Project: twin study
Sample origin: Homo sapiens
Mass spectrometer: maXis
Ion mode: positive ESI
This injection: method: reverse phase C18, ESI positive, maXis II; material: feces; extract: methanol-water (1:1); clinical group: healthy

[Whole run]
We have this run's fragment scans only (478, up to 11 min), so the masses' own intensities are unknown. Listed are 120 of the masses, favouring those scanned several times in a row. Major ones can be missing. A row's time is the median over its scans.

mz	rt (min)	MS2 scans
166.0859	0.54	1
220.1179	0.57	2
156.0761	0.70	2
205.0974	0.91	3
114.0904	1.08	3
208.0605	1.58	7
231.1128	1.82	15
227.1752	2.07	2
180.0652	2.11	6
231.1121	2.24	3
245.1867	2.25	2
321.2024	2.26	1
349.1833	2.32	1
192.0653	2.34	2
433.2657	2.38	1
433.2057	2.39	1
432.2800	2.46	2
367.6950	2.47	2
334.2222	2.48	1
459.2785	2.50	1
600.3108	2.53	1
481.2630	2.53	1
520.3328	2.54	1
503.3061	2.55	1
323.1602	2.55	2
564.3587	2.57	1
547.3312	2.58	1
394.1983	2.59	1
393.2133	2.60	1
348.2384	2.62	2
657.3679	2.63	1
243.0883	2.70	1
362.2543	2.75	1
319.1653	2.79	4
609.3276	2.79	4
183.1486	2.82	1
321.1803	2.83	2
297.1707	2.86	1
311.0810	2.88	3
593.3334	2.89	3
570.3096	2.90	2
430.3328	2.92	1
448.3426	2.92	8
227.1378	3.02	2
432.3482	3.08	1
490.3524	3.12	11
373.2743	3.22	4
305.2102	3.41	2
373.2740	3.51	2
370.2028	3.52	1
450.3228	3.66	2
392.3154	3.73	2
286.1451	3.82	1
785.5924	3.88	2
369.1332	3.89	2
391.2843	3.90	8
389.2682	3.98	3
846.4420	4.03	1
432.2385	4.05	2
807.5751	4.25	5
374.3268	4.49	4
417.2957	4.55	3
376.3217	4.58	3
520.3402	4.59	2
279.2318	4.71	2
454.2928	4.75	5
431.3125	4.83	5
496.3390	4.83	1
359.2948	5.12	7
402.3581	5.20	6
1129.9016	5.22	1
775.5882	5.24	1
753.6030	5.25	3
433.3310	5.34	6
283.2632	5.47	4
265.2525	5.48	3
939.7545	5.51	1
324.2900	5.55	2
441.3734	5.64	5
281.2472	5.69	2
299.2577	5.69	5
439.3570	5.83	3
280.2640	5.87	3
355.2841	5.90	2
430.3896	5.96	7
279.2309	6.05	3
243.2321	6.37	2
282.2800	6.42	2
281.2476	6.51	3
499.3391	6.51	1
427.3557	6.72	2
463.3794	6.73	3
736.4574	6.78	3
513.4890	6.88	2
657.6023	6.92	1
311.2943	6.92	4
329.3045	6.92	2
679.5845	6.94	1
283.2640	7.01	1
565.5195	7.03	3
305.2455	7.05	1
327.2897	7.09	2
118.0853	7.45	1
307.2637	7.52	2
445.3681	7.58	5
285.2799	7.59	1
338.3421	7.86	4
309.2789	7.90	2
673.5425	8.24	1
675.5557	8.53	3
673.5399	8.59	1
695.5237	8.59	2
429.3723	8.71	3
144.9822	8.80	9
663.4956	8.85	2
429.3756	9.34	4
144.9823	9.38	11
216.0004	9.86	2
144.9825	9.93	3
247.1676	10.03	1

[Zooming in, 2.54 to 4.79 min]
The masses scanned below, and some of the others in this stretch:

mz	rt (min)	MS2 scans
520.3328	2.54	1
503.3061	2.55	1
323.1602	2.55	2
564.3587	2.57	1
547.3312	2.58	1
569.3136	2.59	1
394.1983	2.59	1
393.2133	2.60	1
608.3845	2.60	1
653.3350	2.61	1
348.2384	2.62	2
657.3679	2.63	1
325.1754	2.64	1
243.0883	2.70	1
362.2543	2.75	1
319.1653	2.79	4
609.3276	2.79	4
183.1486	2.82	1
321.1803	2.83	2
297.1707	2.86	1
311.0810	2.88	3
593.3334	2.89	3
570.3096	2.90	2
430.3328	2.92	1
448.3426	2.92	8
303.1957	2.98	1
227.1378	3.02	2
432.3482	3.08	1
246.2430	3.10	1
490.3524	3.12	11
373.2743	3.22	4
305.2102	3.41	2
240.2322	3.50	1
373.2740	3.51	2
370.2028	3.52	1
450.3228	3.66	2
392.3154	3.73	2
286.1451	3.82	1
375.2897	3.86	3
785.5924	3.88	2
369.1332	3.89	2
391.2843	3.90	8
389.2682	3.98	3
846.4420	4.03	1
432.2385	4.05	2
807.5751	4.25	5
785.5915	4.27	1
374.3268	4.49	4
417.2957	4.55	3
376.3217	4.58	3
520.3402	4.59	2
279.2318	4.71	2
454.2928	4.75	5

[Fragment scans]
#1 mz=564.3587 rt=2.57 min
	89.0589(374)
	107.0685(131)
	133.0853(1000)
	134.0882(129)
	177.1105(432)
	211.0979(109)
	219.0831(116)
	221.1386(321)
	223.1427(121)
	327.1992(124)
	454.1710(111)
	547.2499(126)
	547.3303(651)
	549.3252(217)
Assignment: Likely dodecaethylene glycol, OCCOCCOCCOCCOCCOCCOCCOCCOCCOCCOCCOCCO (C24H50O13, [M+NH4]+). Likely class: Organooxygen compounds.
Possible structures for C24H50O13 [M+NH4]+ (probability):
  dodecaethylene glycol, OCCOCCOCCOCCOCCOCCOCCOCCOCCOCCOCCOCCO, p=84%
  COC(COCCOCCOCCOCCOCCOCCOCCOCCOCCOCCO)OC, p=4%
  none of these, p=12%
Peaks:
  547.3303 C24H51O13+
  327.1992 C14H31O8+ (piece *OCCOCCOCCOCCOCCOCCOCCO)
  221.1386 C10H21O5+ (piece *CCOCCOCCOCCOCCO)
  211.0979 C14H13NO+•
  177.1105 C8H17O4+ (piece *CCOCCOCCOCCO)
  133.0853 C6H13O3+ (piece *CCOCCOCCO)
  89.0589 C4H9O2+ (piece *CCOCCO)

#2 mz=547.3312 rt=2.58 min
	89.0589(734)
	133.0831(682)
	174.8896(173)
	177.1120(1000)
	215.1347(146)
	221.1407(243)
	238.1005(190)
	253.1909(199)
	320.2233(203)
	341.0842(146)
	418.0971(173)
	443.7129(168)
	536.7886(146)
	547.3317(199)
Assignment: Elutes with scan 1, and together they fit one molecule, C24H50O13, as [M+NH4]+ there and [M+H]+ here. From this scan alone: Fragments with one fitting formula: 89.0589 C4H9O2+. Commonly read as 89.0589 (polyethylene glycol unit), though other structures fit.

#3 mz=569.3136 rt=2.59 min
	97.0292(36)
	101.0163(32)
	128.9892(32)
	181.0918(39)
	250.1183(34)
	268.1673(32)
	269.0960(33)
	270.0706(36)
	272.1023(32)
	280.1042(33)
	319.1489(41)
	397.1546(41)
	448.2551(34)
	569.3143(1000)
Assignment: Comes out with scan 1, and together they fit one molecule, C24H50O13, as [M+NH4]+ there and [M+Na]+ here. The ion is then C24H50NaO13+.

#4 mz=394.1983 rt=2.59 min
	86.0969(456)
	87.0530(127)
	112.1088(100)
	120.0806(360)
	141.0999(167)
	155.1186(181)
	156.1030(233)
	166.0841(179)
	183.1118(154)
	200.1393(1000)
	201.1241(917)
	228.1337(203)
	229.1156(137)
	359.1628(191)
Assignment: Ion C19H28N3O6+, likely [M+H]+ of C19H27N3O6; structure open. This scan alone may not settle the call.
Possible structures for C19H27N3O6 [M+H]+ (probability):
  Asp-Leu-Phe, CC(C)CC(NC(=O)C(N)CC(=O)O)C(=O)NC(Cc1ccccc1)C(=O)O, p=9%
  Leu-Asp-Phe, CC(C)CC(N)C(=O)NC(CC(=O)O)C(=O)NC(Cc1ccccc1)C(=O)O, p=5%
  Asp-Ile-Phe, CCC(C)C(NC(=O)C(N)CC(=O)O)C(=O)NC(Cc1ccccc1)C(=O)O, p=4%
  Ile-Asp-Phe, CCC(C)C(N)C(=O)NC(CC(=O)O)C(=O)NC(Cc1ccccc1)C(=O)O, p=3%
  none of these, p=79%
Peaks:
  228.1337 C10H18N3O3+
  201.1241 C12H15N3+•
  200.1393 C9H18N3O2+
  183.1118 C9H15N2O2+
  120.0806 C8H10N+
  86.0969 C5H12N+

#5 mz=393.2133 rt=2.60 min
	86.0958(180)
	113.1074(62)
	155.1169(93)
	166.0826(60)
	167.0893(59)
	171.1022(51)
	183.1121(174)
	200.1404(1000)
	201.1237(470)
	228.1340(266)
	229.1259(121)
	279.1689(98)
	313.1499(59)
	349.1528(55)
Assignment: Ion C19H29N4O5+, likely [M+H]+ of C19H28N4O5; structure open.
Possible structures for C19H28N4O5 [M+H]+ (probability):
  Asn-Ile-Phe, CCC(C)C(NC(=O)C(N)CC(N)=O)C(=O)NC(Cc1ccccc1)C(=O)O, p=9%
  Asn-Leu-Phe, CC(C)CC(NC(=O)C(N)CC(N)=O)C(=O)NC(Cc1ccccc1)C(=O)O, p=7%
  Leu-Asn-Phe, CC(C)CC(N)C(=O)NC(CC(N)=O)C(=O)NC(Cc1ccccc1)C(=O)O, p=6%
  Ile-Asn-Phe, CCC(C)C(N)C(=O)NC(CC(N)=O)C(=O)NC(Cc1ccccc1)C(=O)O, p=5%
  none of these, p=73%
Peaks:
  313.1499 C13H21N4O5+
  279.1689 C15H23N2O3+
  228.1340 C10H18N3O3+
  201.1237 C9H17N2O3+
  183.1121 C9H15N2O2+
  166.0826 C4H12N3O4+
  155.1169 C8H15N2O+
  113.1074 C6H13N2+
  86.0958 C5H12N+

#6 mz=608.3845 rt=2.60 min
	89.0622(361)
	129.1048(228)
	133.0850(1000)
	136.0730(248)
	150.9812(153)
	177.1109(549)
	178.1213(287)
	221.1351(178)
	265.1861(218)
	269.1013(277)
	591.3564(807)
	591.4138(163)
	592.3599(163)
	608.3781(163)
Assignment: Tentative composition C26H58NO14+.

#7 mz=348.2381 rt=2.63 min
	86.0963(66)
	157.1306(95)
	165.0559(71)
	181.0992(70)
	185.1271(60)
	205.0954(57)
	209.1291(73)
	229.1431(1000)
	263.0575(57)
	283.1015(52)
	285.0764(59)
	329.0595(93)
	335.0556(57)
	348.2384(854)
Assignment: Fragments with one fitting formula: 86.0963 C5H12N+. Candidate ion formulas, none certain: C17H34NO6+ 0.15.

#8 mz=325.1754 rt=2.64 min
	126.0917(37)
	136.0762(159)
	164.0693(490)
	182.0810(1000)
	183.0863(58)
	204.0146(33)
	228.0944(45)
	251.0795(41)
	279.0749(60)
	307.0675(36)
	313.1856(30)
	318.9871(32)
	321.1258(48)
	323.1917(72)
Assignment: Tentative composition C16H25N2O5+. This scan alone may not settle the call.
Peaks:
  182.0810 C9H12NO3+
  164.0693 C9H10NO2+
  136.0762 C8H10NO+

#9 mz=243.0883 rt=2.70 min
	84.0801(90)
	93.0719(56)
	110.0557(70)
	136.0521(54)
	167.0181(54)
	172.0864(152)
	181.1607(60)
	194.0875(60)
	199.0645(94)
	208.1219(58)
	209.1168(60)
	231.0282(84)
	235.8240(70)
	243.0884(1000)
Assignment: Tentative composition C12H11N4O2+. This scan alone may not settle the call.

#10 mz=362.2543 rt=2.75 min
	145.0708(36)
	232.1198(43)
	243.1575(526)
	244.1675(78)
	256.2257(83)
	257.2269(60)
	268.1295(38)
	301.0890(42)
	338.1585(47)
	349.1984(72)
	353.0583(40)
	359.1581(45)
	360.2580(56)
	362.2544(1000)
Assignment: Candidate ion formulas, none certain: C18H36NO6+ 0.15.

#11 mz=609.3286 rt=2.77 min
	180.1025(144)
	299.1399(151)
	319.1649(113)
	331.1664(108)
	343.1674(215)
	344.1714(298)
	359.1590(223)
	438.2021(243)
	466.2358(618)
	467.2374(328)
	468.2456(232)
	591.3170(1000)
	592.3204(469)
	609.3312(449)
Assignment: Ion C33H45N4O7+, likely [M+H]+ of C33H44N4O7; structure open. Likely class: Tetrapyrroles and derivatives.
Peaks:
  609.3312 C33H45N4O7+ precursor
  591.3170 C33H43N4O6+
  468.2456 C26H34N3O5+
  467.2374 C26H33N3O5+•
  466.2358 C31H32NO3+
  438.2021 C24H28N3O5+
  359.1590 C19H23N2O5+
  344.1714 C19H24N2O4+•
  343.1674 C24H23O2+
  319.1649 C17H23N2O4+
  299.1399 C20H17N3+•

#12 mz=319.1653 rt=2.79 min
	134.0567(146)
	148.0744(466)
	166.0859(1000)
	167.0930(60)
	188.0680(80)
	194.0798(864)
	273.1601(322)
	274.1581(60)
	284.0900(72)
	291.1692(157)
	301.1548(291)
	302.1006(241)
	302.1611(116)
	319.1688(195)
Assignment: Ion C17H23N2O4+, likely [M+H]+ of C17H22N2O4; structure open.
Peaks:
  301.1548 C17H21N2O3+
  291.1692 C16H23N2O3+
  273.1601 C16H21N2O2+
  194.0798 C10H12NO3+
  166.0859 C9H12NO2+
  148.0744 C9H10NO+

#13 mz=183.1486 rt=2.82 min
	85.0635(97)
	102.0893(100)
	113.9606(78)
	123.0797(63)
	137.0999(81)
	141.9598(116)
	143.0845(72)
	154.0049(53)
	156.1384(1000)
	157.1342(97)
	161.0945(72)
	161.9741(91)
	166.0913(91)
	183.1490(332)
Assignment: Ion C10H19N2O+, likely [M+H]+ of C10H18N2O; structure open.
Possible structures for C10H18N2O [M+H]+ (probability):
  2-methyl-2-(oxolan-2-ylmethylamino)butanenitrile, CCC(C)(C#N)NCC1CCCO1, p=4%
  2-(oxolan-2-ylmethylamino)pentanenitrile, CCCC(C#N)NCC1CCCO1, p=3%
  CN(CC1CCCO1)C(C)(C)C#N, p=3%
  none of these, p=90%
Peaks:
  183.1490 C10H19N2O+ precursor
  156.1384 C9H18NO+
  123.0797 C8H11O+
  85.0635 C5H9O+

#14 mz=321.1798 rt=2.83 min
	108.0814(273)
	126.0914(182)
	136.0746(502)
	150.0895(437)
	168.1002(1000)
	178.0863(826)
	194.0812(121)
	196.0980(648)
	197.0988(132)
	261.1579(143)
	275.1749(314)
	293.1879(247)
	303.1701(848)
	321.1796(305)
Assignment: Ion C17H25N2O4+, likely [M+H]+ of C17H24N2O4; structure open.
Peaks:
  321.1796 C17H25N2O4+ precursor
  303.1701 C17H23N2O3+
  275.1749 C16H23N2O2+
  261.1579 C15H21N2O2+
  194.0812 C10H12NO3+
  178.0863 C10H12NO2+
  136.0746 C8H10NO+
  126.0914 C7H12NO+

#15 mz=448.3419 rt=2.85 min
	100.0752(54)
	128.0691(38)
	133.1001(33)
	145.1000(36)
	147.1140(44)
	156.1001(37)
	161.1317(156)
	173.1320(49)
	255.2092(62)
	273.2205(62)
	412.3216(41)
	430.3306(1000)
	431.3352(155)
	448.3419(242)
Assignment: The ion is C27H46NO4+. Likely class: Steroids and steroid derivatives.
Peaks:
  448.3419 C27H46NO4+ precursor
  430.3306 C27H44NO3+
  412.3216 C27H42NO2+
  273.2205 C19H29O+
  255.2092 C19H27+
  173.1320 C13H17+
  161.1317 C12H17+
  100.0752 C5H10NO+

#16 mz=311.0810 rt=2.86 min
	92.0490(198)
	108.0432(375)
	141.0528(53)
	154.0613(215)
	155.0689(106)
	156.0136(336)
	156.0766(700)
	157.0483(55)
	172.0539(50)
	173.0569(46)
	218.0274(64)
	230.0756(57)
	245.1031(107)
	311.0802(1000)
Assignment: Likely Sulfadimethoxine, COc1cc(NS(=O)(=O)c2ccc(N)cc2)nc(OC)n1 (C12H14N4O4S, [M+H]+). Likely class: Benzene and substituted derivatives.
Possible structures for C12H14N4O4S [M+H]+ (probability):
  Sulfadimethoxine, COc1cc(NS(=O)(=O)c2ccc(N)cc2)nc(OC)n1, p=76%
  sulphamoprine, COc1cc(OC)nc(NS(=O)(=O)c2ccc(N)cc2)n1, p=9%
  Sulfadoxine, COc1ncnc(NS(=O)(=O)c2ccc(N)cc2)c1OC, p=5%
  none of these, p=10%
Peaks:
  311.0802 C12H15N4O4S+ precursor
  245.1031 C12H13N4O2+
  218.0274 C11H8NO2S+
  172.0539 C6H10N3OS+
  157.0483 C7H9O4+
  156.0766 C6H10N3O2+ (piece *Nc1cc(OC)nc(OC)n1)
  155.0689 C8H11O3+
  154.0613 C6H8N3O2+ (piece *Nc1cc(OC)nc(OC)n1)
  108.0432 C6H6NO+
  92.0490 C6H6N+ (piece *c1ccc(N)cc1)

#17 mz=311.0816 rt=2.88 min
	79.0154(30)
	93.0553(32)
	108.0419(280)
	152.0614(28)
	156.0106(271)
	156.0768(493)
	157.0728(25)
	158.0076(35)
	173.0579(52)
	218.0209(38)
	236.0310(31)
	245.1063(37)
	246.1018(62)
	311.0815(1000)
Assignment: Tentative: Sulfadimethoxine (C12H14N4O4S, [M+H]+), COc1cc(NS(=O)(=O)c2ccc(N)cc2)nc(OC)n1, or a close isomer. The spectrum does not separate it from Sulfadoxine (COc1ncnc(NS(=O)(=O)c2ccc(N)cc2)c1OC). Class: Benzenoids / Benzene and substituted derivatives.
Peaks:
  311.0815 C12H15N4O4S+ precursor
  218.0209 C6H8N3O4S+
  173.0579 C9H7N3O+•
  156.0768 C6H10N3O2+
  156.0106 C6H6NO2S+
  93.0553 C3H9O3+

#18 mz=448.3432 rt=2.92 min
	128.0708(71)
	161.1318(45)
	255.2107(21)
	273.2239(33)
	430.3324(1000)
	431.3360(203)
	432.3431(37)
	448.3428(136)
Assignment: The ion is C27H46NO4+. Likely class: Steroids and steroid derivatives.
Peaks:
  448.3428 C27H46NO4+ precursor
  430.3324 C27H44NO3+
  161.1318 C12H17+
  128.0708 C6H10NO2+

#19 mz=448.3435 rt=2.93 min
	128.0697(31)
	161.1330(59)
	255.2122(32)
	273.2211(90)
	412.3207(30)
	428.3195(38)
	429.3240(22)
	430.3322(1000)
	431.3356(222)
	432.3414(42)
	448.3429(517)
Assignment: The ion is C27H46NO4+. Likely class: Steroids and steroid derivatives.
Peaks:
  448.3429 C27H46NO4+ precursor
  430.3322 C27H44NO3+
  273.2211 C19H29O+

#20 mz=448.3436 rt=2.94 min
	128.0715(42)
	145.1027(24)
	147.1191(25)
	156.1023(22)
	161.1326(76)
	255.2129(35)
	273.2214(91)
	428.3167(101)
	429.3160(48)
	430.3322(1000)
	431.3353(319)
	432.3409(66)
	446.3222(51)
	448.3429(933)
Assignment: The ion is C27H46NO4+. Likely class: Steroids and steroid derivatives.
Peaks:
  448.3429 C27H46NO4+ precursor
  430.3322 C27H44NO3+
  273.2214 C19H29O+
  161.1326 C12H17+

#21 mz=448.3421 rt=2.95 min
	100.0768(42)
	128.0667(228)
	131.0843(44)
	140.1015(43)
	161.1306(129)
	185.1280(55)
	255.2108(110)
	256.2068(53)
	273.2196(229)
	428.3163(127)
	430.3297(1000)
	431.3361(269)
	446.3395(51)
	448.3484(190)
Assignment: The ion is C27H46NO4+. Likely class: Steroids and steroid derivatives.
Peaks:
  431.3361 C27H45NO3+•
  430.3297 C27H44NO3+
  273.2196 C19H29O+
  255.2108 C19H27+
  131.0843 C10H11+

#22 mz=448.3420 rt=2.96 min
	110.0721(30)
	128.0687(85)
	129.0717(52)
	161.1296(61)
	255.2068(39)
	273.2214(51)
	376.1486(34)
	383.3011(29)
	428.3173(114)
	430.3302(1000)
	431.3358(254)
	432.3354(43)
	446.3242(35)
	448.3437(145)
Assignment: The ion is C27H46NO4+. Likely class: Steroids and steroid derivatives.
Peaks:
  448.3437 C27H46NO4+ precursor
  430.3302 C27H44NO3+
  273.2214 C19H29O+

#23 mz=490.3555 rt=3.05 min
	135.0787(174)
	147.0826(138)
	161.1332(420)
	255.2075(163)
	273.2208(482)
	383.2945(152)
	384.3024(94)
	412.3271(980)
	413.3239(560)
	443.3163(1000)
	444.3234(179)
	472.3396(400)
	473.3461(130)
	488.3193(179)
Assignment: Ion C29H48NO5+, likely [M+H]+ of C29H47NO5; structure open. Likely class: Steroids and steroid derivatives.
Peaks:
  473.3461 C29H47NO4+•
  472.3396 C29H46NO4+
  444.3234 C28H44O4+•
  443.3163 C28H43O4+
  413.3239 C24H45O5+
  383.2945 C26H39O2+
  273.2208 C19H29O+

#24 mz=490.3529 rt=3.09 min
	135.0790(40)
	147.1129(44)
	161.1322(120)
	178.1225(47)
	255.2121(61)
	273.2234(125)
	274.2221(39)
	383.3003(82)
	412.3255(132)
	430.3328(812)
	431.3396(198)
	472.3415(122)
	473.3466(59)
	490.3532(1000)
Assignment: Ion C29H48NO5+, likely [M+H]+ of C29H47NO5; structure open. Likely class: Steroids and steroid derivatives.
Possible structures for C29H47NO5 [M+H]+ (probability):
  CC(=O)OC1CC(CO)CNC12OC1CC3C4CCC5CC(O)CCC5(C)C4CCC3(C)C1C2C (in silico), p=15%
  CC(=O)OC1CCC2(C)C(CCC3C2CCC2(C)C3CC3OC4(NCC(CO)CC4O)C(C)C32)C1 (in silico), p=3%
  none of these, p=82%
Peaks:
  490.3532 C29H48NO5+ precursor
  472.3415 C29H46NO4+
  431.3396 C27H45NO3+•
  430.3328 C27H44NO3+
  178.1225 C11H16NO+
  161.1322 C12H17+
  135.0790 C9H11O+

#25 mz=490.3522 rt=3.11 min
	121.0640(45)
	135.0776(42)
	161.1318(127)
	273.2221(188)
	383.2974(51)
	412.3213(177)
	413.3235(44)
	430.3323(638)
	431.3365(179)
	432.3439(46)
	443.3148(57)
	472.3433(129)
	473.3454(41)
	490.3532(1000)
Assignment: Ion C29H48NO5+, likely [M+H]+ of C29H47NO5; structure open. Likely class: Steroids and steroid derivatives.
Possible structures for C29H47NO5 [M+H]+ (probability):
  CC(=O)OC1CC(CO)CNC12OC1CC3C4CCC5CC(O)CCC5(C)C4CCC3(C)C1C2C (in silico), p=15%
  CC(=O)OC1CCC2(C)C(CCC3C2CCC2(C)C3CC3OC4(NCC(CO)CC4O)C(C)C32)C1 (in silico), p=3%
  none of these, p=82%
Peaks:
  490.3532 C29H48NO5+ precursor
  472.3433 C29H46NO4+
  443.3148 C28H43O4+
  432.3439 C27H46NO3+
  430.3323 C27H44NO3+
  412.3213 C27H42NO2+
  161.1318 C12H17+
  121.0640 C8H9O+

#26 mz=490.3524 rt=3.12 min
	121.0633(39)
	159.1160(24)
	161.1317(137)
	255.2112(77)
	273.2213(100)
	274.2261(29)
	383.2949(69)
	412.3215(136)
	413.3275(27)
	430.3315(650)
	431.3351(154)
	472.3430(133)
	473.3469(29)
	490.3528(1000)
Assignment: The ion is C29H48NO5+. Likely class: Steroids and steroid derivatives.
Peaks:
  490.3528 C29H48NO5+ precursor
  472.3430 C29H46NO4+
  430.3315 C27H44NO3+
  412.3215 C27H42NO2+
  383.2949 C26H39O2+
  273.2213 C19H29O+
  255.2112 C19H27+
  161.1317 C12H17+

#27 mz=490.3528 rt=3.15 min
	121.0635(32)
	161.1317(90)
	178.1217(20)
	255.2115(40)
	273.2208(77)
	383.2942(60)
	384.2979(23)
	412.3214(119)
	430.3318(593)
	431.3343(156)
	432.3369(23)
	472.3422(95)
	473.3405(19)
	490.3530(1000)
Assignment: Ion C29H48NO5+, likely [M+H]+ of C29H47NO5; structure open. Likely class: Steroids and steroid derivatives.
Possible structures for C29H47NO5 [M+H]+ (probability):
  CC(=O)OC1CC(CO)CNC12OC1CC3C4CCC5CC(O)CCC5(C)C4CCC3(C)C1C2C (in silico), p=15%
  CC(=O)OC1CCC2(C)C(CCC3C2CCC2(C)C3CC3OC4(NCC(CO)CC4O)C(C)C32)C1 (in silico), p=3%
  none of these, p=82%
Peaks:
  490.3530 C29H48NO5+ precursor
  472.3422 C29H46NO4+
  430.3318 C27H44NO3+
  412.3214 C27H42NO2+
  383.2942 C26H39O2+
  273.2208 C19H29O+
  161.1317 C12H17+
  121.0635 C8H9O+

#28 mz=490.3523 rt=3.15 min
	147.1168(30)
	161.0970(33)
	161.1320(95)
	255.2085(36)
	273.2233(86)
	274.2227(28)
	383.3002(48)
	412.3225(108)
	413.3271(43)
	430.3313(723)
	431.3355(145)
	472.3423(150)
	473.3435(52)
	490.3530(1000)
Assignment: Ion C29H48NO5+, likely [M+H]+ of C29H47NO5; structure open. Likely class: Steroids and steroid derivatives.
Possible structures for C29H47NO5 [M+H]+ (probability):
  CC(=O)OC1CC(CO)CNC12OC1CC3C4CCC5CC(O)CCC5(C)C4CCC3(C)C1C2C (in silico), p=15%
  CC(=O)OC1CCC2(C)C(CCC3C2CCC2(C)C3CC3OC4(NCC(CO)CC4O)C(C)C32)C1 (in silico), p=3%
  none of these, p=82%
Peaks:
  490.3530 C29H48NO5+ precursor
  472.3423 C29H46NO4+
  430.3313 C27H44NO3+
  255.2085 C19H27+
  161.1320 C12H17+
  147.1168 C11H15+

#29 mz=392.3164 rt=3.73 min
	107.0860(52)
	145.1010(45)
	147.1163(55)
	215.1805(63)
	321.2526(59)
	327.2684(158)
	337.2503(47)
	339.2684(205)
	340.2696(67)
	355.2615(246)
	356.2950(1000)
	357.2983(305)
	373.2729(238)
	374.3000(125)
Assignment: The ion is C24H42NO3+. This ion alone may not settle the call.
Peaks:
  356.2950 C24H38NO+
  339.2684 C24H35O+
  327.2684 C23H35O+
  147.1163 C11H15+
  145.1010 C11H13+
  107.0860 C8H11+

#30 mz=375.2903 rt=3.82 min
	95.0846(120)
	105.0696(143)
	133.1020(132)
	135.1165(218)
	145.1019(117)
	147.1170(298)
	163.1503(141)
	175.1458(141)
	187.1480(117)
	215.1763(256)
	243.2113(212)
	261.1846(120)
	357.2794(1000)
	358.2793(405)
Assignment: The ion is C24H39O3+. Likely class: Steroids and steroid derivatives. Possibly formed in the source.
Peaks:
  357.2794 C24H37O2+
  261.1846 C17H25O2+
  243.2113 C18H27+
  187.1480 C14H19+
  147.1170 C11H15+
  135.1165 C10H15+
  105.0696 C8H9+
  95.0846 C7H11+

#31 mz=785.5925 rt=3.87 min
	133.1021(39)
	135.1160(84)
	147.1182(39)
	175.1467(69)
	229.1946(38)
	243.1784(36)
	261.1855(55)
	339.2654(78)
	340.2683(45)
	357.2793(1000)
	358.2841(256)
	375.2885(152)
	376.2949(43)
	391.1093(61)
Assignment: The ion is C48H81O8+. Likely class: Steroids and steroid derivatives.
Peaks:
  375.2885 C24H39O3+
  357.2793 C24H37O2+
  339.2654 C24H35O+
  261.1855 C17H25O2+
  175.1467 C13H19+
  135.1160 C10H15+

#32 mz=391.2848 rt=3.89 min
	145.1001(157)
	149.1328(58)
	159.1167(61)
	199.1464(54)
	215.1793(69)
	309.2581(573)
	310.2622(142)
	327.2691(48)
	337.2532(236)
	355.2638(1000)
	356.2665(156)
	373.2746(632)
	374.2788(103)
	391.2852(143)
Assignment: [M+H]+ of 12-Ketolithocholic acid (C24H38O4); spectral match. CC(CCC(=O)O)C1CCC2C3CCC4CC(O)CCC4(C)C3CC(=O)C12C. Compound class: Lipids and lipid-like molecules / Steroids and steroid derivatives.
Peaks:
  391.2852 C24H39O4+ precursor
  373.2746 C24H37O3+
  355.2638 C24H35O2+
  337.2532 C24H33O+
  327.2691 C23H35O+
  309.2581 C23H33+
  215.1793 C16H23+
  199.1464 C15H19+
  149.1328 C11H17+
  145.1001 C11H13+

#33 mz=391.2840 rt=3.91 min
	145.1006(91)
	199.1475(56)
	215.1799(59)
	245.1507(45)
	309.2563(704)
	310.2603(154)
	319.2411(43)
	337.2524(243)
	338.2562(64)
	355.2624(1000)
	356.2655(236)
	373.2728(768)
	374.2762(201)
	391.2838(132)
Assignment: 12-Ketolithocholic acid, C24H38O4, [M+H]+, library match (level 2). SMILES CC(CCC(=O)O)C1CCC2C3CCC4CC(O)CCC4(C)C3CC(=O)C12C. (Lipids and lipid-like molecules / Steroids and steroid derivatives).
Peaks:
  391.2838 C24H39O4+ precursor
  373.2728 C24H37O3+
  355.2624 C24H35O2+
  337.2524 C24H33O+
  319.2411 C24H31+
  309.2563 C23H33+
  215.1799 C16H23+
  199.1475 C15H19+
  145.1006 C11H13+

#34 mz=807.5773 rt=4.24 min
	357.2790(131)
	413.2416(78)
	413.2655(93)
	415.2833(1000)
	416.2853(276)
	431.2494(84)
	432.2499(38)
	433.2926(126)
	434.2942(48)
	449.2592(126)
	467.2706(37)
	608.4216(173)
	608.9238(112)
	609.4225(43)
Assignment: The ion is C48H80NaO8+. Likely class: Steroids and steroid derivatives.
Peaks:
  415.2833 C26H39O4+
  357.2790 C24H37O2+

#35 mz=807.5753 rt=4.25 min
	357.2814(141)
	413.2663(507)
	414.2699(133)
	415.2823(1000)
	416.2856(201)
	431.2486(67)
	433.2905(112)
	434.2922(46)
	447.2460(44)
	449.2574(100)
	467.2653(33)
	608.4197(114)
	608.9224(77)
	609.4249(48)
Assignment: The ion is C48H80NaO8+. Likely class: Steroids and steroid derivatives.

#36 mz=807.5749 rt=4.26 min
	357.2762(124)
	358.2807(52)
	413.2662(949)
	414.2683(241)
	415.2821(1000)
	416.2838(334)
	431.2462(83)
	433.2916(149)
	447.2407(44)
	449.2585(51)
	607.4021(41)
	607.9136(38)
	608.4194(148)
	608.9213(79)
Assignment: The ion is C48H80NaO8+. Likely class: Steroids and steroid derivatives.

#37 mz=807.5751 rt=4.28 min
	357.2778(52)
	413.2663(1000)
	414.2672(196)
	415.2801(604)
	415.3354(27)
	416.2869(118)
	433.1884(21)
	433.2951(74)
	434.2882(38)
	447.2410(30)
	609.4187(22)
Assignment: The ion is C48H80NaO8+. Likely class: Steroids and steroid derivatives.
Peaks:
  433.2951 C26H41O5+
  416.2869 C24H41NaO4+•
  357.2778 C24H37O2+

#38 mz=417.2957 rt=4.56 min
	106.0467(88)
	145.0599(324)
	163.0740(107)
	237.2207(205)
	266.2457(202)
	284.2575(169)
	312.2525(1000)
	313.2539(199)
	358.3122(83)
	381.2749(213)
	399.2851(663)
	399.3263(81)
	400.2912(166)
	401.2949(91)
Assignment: Ion C21H41N2O6+, likely [M+H]+ of C21H40N2O6; structure open. Likely class: Carboxylic acids and derivatives.
Possible structures for C21H40N2O6 [M+H]+ (probability):
  CCCCCCCCCCCCCC(O)CC(=O)NCC(=O)NC(CO)C(=O)O (in silico), p=20%
  CC(C)CCCCCCCCCCC(O)CC(=O)NCC(=O)NC(CO)C(=O)O (in silico), p=4%
  none of these, p=76%
Peaks:
  399.2851 C21H39N2O5+
  381.2749 C21H37N2O4+
  312.2525 C18H34NO3+
  284.2575 C17H34NO2+
  266.2457 C17H32NO+
  237.2207 C16H29O+
  163.0740 C10H11O2+
  145.0599 C5H9N2O3+

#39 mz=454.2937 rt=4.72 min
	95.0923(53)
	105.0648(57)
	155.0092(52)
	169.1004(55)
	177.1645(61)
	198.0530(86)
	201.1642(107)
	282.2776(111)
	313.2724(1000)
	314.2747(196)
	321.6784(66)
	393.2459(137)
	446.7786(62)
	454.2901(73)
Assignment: Level 3: LPE 16:0 | C21H44NO7P | [M+H]+.
Peaks:
  454.2901 C21H45NO7P+ precursor
  313.2724 C19H37O3+
  282.2776 C18H36NO+
  201.1642 C15H21+
  169.1004 C13H13+
  155.0092 C3H8O5P+

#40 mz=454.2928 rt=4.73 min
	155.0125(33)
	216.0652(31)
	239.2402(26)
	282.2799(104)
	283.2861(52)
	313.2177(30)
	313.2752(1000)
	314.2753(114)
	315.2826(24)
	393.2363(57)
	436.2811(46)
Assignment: Level 3: LPE 16:0 | C21H44NO7P | [M+H]+.
Peaks:
  436.2811 C21H43NO6P+
  393.2363 C19H38O6P+
  282.2799 C18H36NO+

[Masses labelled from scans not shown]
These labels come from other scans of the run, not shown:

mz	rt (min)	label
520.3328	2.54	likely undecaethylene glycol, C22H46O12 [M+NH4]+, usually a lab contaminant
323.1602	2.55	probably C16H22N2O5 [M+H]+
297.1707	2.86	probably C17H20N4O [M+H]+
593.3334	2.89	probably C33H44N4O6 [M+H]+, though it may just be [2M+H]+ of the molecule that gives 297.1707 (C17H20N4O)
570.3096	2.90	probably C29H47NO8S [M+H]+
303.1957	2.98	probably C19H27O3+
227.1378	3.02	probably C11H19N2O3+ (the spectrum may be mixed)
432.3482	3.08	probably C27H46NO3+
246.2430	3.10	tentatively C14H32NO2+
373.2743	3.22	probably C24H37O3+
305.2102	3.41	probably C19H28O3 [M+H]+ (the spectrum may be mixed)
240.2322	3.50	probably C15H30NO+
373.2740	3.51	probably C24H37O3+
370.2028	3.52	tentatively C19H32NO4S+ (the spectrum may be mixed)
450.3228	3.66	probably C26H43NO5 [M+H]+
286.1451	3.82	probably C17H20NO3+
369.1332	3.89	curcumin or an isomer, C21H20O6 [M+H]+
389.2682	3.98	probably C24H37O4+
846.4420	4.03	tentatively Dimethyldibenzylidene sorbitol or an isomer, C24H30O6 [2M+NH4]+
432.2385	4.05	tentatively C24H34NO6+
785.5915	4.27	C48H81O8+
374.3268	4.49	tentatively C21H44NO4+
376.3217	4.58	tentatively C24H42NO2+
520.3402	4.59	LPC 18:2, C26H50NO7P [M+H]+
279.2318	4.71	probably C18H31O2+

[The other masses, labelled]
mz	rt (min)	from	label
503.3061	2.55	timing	probably [M+H]+ of the molecule that gives 520.3328 (likely undecaethylene glycol), usually a lab contaminant
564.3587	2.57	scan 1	likely dodecaethylene glycol, C24H50O13 [M+NH4]+, usually a lab contaminant
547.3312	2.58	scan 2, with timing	probably [M+H]+ of the molecule that gives 564.3587 (likely dodecaethylene glycol), usually a lab contaminant
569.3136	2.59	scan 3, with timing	probably [M+Na]+ of the molecule that gives 564.3587 (likely dodecaethylene glycol), usually a lab contaminant
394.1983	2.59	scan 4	probably C19H27N3O6 [M+H]+
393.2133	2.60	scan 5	probably C19H28N4O5 [M+H]+
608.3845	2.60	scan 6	tentatively C26H58NO14+
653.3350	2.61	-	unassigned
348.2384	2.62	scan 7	unassigned
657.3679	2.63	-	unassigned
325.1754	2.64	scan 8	tentatively C16H25N2O5+
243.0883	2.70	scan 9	tentatively C12H11N4O2+
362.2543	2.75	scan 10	unassigned
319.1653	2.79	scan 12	probably C17H22N2O4 [M+H]+
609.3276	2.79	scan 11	probably C33H44N4O7 [M+H]+
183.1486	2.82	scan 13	probably C10H18N2O [M+H]+
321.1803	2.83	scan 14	probably C17H24N2O4 [M+H]+
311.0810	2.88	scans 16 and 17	likely Sulfadimethoxine, C12H14N4O4S [M+H]+, often an added standard
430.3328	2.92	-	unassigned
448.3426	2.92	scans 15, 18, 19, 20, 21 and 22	C27H46NO4+
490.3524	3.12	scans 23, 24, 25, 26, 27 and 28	probably C29H47NO5 [M+H]+
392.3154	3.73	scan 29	probably C24H42NO3+
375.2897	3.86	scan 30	C24H39O3+
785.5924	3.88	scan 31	C48H81O8+
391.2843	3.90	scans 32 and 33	putatively 12-Ketolithocholic acid, C24H38O4 [M+H]+
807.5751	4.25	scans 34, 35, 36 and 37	C48H80NaO8+
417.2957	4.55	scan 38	probably C21H40N2O6 [M+H]+
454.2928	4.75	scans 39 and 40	LPE 16:0, C21H44NO7P [M+H]+

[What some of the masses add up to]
- At 2.54 min, 2 masses probably come from one molecule, likely undecaethylene glycol (C22H46O12), usually a lab contaminant: 520.3328 [M+NH4]+ and 503.3061 [M+H]+.
- At 2.57 min, 3 masses probably come from one molecule, likely dodecaethylene glycol (C24H50O13), usually a lab contaminant: 564.3587 [M+NH4]+, 547.3312 [M+H]+ and 569.3136 [M+Na]+.